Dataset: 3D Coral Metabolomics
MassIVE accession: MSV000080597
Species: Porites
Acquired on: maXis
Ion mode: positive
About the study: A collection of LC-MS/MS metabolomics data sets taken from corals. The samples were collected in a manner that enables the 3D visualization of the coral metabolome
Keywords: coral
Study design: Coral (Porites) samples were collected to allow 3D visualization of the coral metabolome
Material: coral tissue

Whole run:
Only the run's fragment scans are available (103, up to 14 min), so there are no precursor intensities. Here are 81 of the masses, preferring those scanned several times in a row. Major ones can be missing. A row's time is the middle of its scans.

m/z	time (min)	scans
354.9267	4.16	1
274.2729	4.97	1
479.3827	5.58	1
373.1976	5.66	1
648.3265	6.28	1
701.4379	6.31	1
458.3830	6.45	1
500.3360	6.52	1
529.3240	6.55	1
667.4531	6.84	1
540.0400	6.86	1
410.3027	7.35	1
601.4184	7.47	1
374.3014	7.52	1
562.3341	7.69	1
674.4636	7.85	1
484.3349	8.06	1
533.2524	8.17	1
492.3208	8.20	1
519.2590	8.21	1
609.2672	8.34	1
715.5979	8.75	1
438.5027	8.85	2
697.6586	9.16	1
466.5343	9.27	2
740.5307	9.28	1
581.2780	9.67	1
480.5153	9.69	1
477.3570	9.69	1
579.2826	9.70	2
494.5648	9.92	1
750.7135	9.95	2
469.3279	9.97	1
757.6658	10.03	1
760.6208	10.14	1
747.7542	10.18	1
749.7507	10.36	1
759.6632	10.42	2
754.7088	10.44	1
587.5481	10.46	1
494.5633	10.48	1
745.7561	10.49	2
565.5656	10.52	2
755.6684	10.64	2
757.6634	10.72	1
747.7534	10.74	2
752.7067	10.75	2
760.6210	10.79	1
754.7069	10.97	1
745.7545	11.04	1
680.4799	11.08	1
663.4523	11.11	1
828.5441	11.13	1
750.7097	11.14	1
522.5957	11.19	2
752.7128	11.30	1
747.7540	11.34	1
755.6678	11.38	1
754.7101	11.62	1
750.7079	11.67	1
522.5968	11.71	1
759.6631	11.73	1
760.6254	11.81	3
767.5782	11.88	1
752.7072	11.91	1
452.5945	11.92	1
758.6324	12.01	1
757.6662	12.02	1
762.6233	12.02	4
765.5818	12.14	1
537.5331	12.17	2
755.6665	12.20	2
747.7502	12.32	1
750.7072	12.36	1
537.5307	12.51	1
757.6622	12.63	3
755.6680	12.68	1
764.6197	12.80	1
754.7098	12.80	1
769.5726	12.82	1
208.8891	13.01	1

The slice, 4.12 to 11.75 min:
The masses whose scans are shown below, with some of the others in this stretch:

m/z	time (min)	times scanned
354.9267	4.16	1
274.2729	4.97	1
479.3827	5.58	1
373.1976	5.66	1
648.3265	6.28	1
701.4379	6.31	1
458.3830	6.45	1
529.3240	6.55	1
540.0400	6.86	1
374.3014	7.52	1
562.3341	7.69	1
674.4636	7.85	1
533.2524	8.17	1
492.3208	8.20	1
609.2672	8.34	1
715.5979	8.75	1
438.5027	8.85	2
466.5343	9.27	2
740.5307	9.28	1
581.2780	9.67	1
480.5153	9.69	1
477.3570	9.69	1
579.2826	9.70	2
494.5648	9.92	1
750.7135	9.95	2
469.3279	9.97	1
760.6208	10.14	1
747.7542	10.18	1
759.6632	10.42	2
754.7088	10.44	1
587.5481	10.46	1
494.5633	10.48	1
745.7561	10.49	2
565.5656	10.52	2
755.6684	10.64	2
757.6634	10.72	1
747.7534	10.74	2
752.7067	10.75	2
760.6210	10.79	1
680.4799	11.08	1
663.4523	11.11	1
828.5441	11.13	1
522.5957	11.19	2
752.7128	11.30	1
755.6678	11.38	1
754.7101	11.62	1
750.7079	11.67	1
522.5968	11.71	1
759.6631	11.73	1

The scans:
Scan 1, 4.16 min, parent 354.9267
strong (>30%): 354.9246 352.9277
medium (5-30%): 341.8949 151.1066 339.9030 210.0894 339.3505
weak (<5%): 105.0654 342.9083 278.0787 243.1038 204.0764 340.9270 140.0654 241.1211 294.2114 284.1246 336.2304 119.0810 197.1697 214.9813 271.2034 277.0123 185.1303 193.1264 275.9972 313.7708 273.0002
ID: By mass alone: 151.1066 C5H15N2O3+, 119.0810 C4H11N2O2+, 105.0654 C3H9N2O2+.

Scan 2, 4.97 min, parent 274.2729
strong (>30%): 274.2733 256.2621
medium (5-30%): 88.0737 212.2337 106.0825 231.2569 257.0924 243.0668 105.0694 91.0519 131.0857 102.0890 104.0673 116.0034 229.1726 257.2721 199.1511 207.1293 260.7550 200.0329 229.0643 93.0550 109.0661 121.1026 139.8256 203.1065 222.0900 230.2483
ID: Ion formula probably C16H36NO2+.

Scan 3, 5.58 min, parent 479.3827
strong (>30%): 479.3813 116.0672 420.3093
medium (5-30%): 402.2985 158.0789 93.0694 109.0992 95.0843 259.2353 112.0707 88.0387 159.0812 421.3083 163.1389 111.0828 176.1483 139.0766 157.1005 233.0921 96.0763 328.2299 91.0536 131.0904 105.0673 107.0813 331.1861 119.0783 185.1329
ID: Losses from the precursor: C3H9N to 420.3093. By mass alone: 139.0766 C8H11O2+, 88.0387 C3H6NO2+.

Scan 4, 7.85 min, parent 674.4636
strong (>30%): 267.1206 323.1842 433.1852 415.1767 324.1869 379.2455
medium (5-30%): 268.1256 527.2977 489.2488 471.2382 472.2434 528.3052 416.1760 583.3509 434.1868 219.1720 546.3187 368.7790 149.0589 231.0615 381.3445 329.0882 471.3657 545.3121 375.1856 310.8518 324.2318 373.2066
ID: Likely CC(C)(C)c1cc(CCC(=O)OCC(CO)(CO)COC(=O)CCc2cc(C(C)(C)C)c(O)c(C(C)(C)C)c2)cc(C(C)(C)C)c1O (C39H60O8, [M+NH4]+). (p = 0.75).
Chance of each structure for C39H60O8 [M+NH4]+: CC(C)(C)c1cc(CCC(=O)OCC(CO)(CO)COC(=O)CCc2cc(C(C)(C)C)c(O)c(C(C)(C)C)c2)cc(C(C)(C)C)c1O: 75%; not listed: 25%
Fragment ions: m/z 545.3121 C31H45O8+; m/z 489.2488 C27H37O8+; m/z 471.3657 C27H51O6+; m/z 433.1852 C23H29O8+; m/z 379.2455 C22H35O5+; m/z 324.2318 C22H30NO+; m/z 323.1842 C18H27O5+; m/z 267.1206 C14H19O5+; m/z 149.0589 C9H9O2+

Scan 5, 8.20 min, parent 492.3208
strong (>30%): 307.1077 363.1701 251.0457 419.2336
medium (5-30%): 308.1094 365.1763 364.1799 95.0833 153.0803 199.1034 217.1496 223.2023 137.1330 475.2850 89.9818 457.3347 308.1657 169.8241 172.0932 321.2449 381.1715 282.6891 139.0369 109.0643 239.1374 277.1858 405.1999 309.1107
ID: Ion formula probably C30H42N3O3+. (p = 0.59).
Fragment ions: m/z 419.2336 C26H31N2O3+; m/z 363.1701 C22H23N2O3+; m/z 308.1657 C20H22NO2+; m/z 307.1077 C18H15N2O3+; m/z 239.1374 C12H19N2O3+; m/z 137.1330 C10H17+; m/z 109.0643 C7H9O+

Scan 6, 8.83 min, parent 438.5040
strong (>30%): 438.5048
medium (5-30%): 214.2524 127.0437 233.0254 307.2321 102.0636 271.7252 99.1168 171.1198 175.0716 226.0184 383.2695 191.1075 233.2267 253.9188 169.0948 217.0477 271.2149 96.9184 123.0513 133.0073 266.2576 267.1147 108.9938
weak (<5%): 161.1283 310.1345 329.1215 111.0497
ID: Ion formula probably C30H64N+.

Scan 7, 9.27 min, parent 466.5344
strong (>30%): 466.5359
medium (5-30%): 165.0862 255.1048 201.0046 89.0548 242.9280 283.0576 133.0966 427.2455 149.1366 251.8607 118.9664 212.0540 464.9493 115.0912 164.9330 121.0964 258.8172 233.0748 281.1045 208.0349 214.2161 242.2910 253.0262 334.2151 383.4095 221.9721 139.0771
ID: Ion formula probably C32H68N+. This scan alone may not settle the call.

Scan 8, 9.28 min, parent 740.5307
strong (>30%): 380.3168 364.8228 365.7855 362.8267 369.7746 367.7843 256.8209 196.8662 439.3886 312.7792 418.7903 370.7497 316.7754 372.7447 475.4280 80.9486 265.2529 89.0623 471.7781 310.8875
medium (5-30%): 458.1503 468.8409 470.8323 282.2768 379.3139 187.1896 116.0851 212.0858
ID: Ion formula probably C39H75NNaO10+. This ion alone may not settle the call. Much of the strong signal is not assigned to this ion.

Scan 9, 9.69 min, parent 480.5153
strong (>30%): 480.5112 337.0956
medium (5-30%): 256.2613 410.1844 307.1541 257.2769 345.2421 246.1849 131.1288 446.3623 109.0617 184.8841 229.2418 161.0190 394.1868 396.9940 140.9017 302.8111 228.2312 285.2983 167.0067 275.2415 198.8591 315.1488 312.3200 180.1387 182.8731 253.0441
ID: Ion formula probably C32H66NO+. This scan alone may not settle the call.

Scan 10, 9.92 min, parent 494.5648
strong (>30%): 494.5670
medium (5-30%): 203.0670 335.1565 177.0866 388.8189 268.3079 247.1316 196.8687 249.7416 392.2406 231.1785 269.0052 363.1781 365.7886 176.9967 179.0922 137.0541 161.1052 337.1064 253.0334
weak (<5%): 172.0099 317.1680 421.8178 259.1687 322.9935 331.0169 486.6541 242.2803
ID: Ion formula probably C34H72N+. This scan alone may not settle the call.

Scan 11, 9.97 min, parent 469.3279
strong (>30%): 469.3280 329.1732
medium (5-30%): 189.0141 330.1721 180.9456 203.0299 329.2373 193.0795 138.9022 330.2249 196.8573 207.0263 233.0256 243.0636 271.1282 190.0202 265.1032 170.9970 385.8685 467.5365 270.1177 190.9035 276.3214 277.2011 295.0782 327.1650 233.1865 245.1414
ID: Ion formula probably C28H46NaO4+.

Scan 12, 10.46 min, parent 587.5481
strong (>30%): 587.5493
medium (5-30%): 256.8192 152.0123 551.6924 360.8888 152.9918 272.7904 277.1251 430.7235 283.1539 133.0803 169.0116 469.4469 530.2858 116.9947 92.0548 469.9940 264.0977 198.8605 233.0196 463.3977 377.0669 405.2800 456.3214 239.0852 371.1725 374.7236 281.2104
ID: Ion formula probably C36H72N2NaO2+. This ion alone may not settle the call.

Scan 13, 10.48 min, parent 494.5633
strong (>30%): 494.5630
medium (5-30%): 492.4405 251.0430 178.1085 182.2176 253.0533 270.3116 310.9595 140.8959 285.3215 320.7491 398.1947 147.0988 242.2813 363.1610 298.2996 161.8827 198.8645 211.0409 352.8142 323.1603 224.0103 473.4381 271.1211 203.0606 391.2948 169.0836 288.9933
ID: Ion formula probably C34H72N+. This scan alone may not settle the call. Much of the strong signal is not assigned to this ion.

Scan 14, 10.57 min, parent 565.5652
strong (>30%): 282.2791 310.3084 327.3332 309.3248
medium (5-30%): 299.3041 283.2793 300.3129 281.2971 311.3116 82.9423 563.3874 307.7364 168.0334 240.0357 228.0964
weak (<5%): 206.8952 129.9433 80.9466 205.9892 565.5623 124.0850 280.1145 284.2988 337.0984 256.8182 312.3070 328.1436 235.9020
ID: Likely N-[2-(hexadecanoylamino)ethyl]octadecanamide, CCCCCCCCCCCCCCCCCC(=O)NCCNC(=O)CCCCCCCCCCCCCCC or a close isomer (C36H72N2O2, [M+H]+). This scan alone may not settle the call. (p = 0.74).
Fragment ions: m/z 565.5623 precursor; m/z 310.3084 C20H40NO+; m/z 309.3248 C20H41N2+; m/z 299.3041 C18H39N2O+; m/z 282.2791 C18H36NO+; m/z 281.2971 C18H37N2+

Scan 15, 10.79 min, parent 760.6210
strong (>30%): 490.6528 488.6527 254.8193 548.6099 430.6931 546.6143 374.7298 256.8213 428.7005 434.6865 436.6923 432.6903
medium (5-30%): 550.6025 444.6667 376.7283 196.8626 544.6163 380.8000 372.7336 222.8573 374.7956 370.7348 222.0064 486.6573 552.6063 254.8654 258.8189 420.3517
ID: Ion formula probably C43H87NO7P+. Much of the strong signal is not assigned to this ion.

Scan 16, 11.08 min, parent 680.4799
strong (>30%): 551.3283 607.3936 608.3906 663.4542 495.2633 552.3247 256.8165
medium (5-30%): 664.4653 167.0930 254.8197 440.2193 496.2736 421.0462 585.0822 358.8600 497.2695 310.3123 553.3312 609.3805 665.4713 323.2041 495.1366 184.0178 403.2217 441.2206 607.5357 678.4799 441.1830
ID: Ion formula probably C42H67NO4P+. (p = 0.58). Likely class: Organic phosphoric acids and derivatives.
Fragment ions: m/z 663.4542 C42H64O4P+; m/z 608.3906 C37H55NO4P+; m/z 607.3936 C38H56O4P+; m/z 552.3247 C33H47NO4P+; m/z 551.3283 C34H48O4P+; m/z 495.2633 C30H40O4P+; m/z 441.2206 C26H34O4P+; m/z 310.3123 C20H40NO+

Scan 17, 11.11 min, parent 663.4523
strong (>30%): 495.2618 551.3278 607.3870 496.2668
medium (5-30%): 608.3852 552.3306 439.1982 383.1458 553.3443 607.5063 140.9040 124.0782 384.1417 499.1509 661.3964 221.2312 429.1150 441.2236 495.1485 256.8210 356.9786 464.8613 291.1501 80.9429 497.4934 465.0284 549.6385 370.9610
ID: Likely Tris(2,4-di-tert-butylphenyl)phosphate, CC(C)(C)c1ccc(OP(=O)(Oc2ccc(C(C)(C)C)cc2C(C)(C)C)Oc2ccc(C(C)(C)C)cc2C(C)(C)C)c(C(C)(C)C)c1 (C42H63O4P, [M+H]+). (p = 0.77). Likely class: Organic phosphoric acids and derivatives.
Chance of each structure for C42H63O4P [M+H]+: Tris(2,4-di-tert-butylphenyl)phosphate, CC(C)(C)c1ccc(OP(=O)(Oc2ccc(C(C)(C)C)cc2C(C)(C)C)Oc2ccc(C(C)(C)C)cc2C(C)(C)C)c(C(C)(C)C)c1: 77%; not listed: 23%
Fragment ions: m/z 607.3870 C38H56O4P+; m/z 553.3443 C34H50O4P+; m/z 551.3278 C34H48O4P+; m/z 495.2618 C30H40O4P+

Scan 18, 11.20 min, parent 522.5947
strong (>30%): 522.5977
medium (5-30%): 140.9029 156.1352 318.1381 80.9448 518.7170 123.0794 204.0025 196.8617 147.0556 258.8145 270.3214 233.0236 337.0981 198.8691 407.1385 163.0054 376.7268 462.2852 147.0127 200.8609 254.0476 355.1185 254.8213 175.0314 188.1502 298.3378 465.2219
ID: Ion formula probably C36H76N+. This scan alone may not settle the call. Much of the strong signal is not assigned to this ion.

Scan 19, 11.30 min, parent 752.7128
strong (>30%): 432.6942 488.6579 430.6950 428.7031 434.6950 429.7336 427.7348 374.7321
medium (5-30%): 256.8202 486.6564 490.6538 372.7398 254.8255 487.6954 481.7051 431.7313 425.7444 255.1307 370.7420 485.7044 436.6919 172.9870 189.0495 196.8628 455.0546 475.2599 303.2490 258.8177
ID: Ion formula probably C47H94NO5+. Much of the strong signal is not assigned to this ion.

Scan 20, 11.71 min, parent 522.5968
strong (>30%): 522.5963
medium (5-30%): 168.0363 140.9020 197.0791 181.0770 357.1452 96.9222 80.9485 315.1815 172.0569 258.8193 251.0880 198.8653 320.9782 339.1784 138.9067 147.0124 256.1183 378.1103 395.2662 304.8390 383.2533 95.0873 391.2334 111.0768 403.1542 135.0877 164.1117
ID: Ion formula probably C36H76N+. Much of the strong signal is not assigned to this ion.

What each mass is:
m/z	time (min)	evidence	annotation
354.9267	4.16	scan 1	unlabelled
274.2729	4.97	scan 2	tentatively C16H36NO2+
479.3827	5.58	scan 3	unlabelled
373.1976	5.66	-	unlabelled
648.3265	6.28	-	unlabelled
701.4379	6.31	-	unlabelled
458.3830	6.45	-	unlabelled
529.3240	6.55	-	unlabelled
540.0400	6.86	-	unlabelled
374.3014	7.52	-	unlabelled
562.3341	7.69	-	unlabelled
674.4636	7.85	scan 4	likely CC(C)(C)c1cc(CCC(=O)OCC(CO)(CO)COC(=O)CCc2cc(C(C)(C)C)c(O)c(C(C)(C)C)c2)cc(C(C)(C)C)c1O, C39H60O8 [M+NH4]+, usually a lab contaminant
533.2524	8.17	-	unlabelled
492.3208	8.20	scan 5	tentatively C30H42N3O3+
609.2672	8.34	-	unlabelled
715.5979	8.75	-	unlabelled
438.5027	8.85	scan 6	tentatively C30H64N+
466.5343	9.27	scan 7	tentatively C32H68N+
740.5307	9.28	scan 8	tentatively C39H75NNaO10+ (the spectrum may be mixed)
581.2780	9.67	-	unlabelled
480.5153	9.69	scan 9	tentatively C32H66NO+
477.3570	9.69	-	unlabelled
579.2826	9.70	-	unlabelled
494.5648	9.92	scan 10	tentatively C34H72N+
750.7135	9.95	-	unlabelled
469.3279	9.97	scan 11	tentatively C28H46NaO4+
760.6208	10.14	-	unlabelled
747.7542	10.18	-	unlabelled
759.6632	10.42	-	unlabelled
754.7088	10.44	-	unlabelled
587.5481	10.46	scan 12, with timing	probably [M+Na]+ of the molecule that gives 565.5656 (likely N-[2-(hexadecanoylamino)ethyl]octadecanamide or an isomer), usually a lab contaminant
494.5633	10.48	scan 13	tentatively C34H72N+ (the spectrum may be mixed)
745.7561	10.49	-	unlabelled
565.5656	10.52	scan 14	likely N-[2-(hexadecanoylamino)ethyl]octadecanamide or an isomer, C36H72N2O2 [M+H]+, usually a lab contaminant
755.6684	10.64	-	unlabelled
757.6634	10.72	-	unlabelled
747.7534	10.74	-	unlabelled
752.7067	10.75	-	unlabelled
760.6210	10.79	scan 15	tentatively C43H87NO7P+ (the spectrum may be mixed)
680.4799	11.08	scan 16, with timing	probably [M+NH4]+ of the molecule that gives 663.4523 (likely Tris(2,4-di-tert-butylphenyl)phosphate), usually a lab contaminant
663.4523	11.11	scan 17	likely Tris(2,4-di-tert-butylphenyl)phosphate, C42H63O4P [M+H]+, usually a lab contaminant
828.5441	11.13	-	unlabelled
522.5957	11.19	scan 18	tentatively C36H76N+ (the spectrum may be mixed)
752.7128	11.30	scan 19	tentatively C47H94NO5+ (the spectrum may be mixed)
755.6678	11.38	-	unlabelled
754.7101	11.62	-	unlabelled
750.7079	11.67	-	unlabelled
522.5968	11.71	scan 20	tentatively C36H76N+ (the spectrum may be mixed)
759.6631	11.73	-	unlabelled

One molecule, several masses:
- At 10.52 min, 2 masses probably come from one molecule, likely N-[2-(hexadecanoylamino)ethyl]octadecanamide or an isomer (C36H72N2O2), usually a lab contaminant: 565.5656 [M+H]+ and 587.5481 [M+Na]+.
- At 11.11 min, 2 masses probably come from one molecule, likely Tris(2,4-di-tert-butylphenyl)phosphate (C42H63O4P), usually a lab contaminant: 663.4523 [M+H]+ and 680.4799 [M+NH4]+.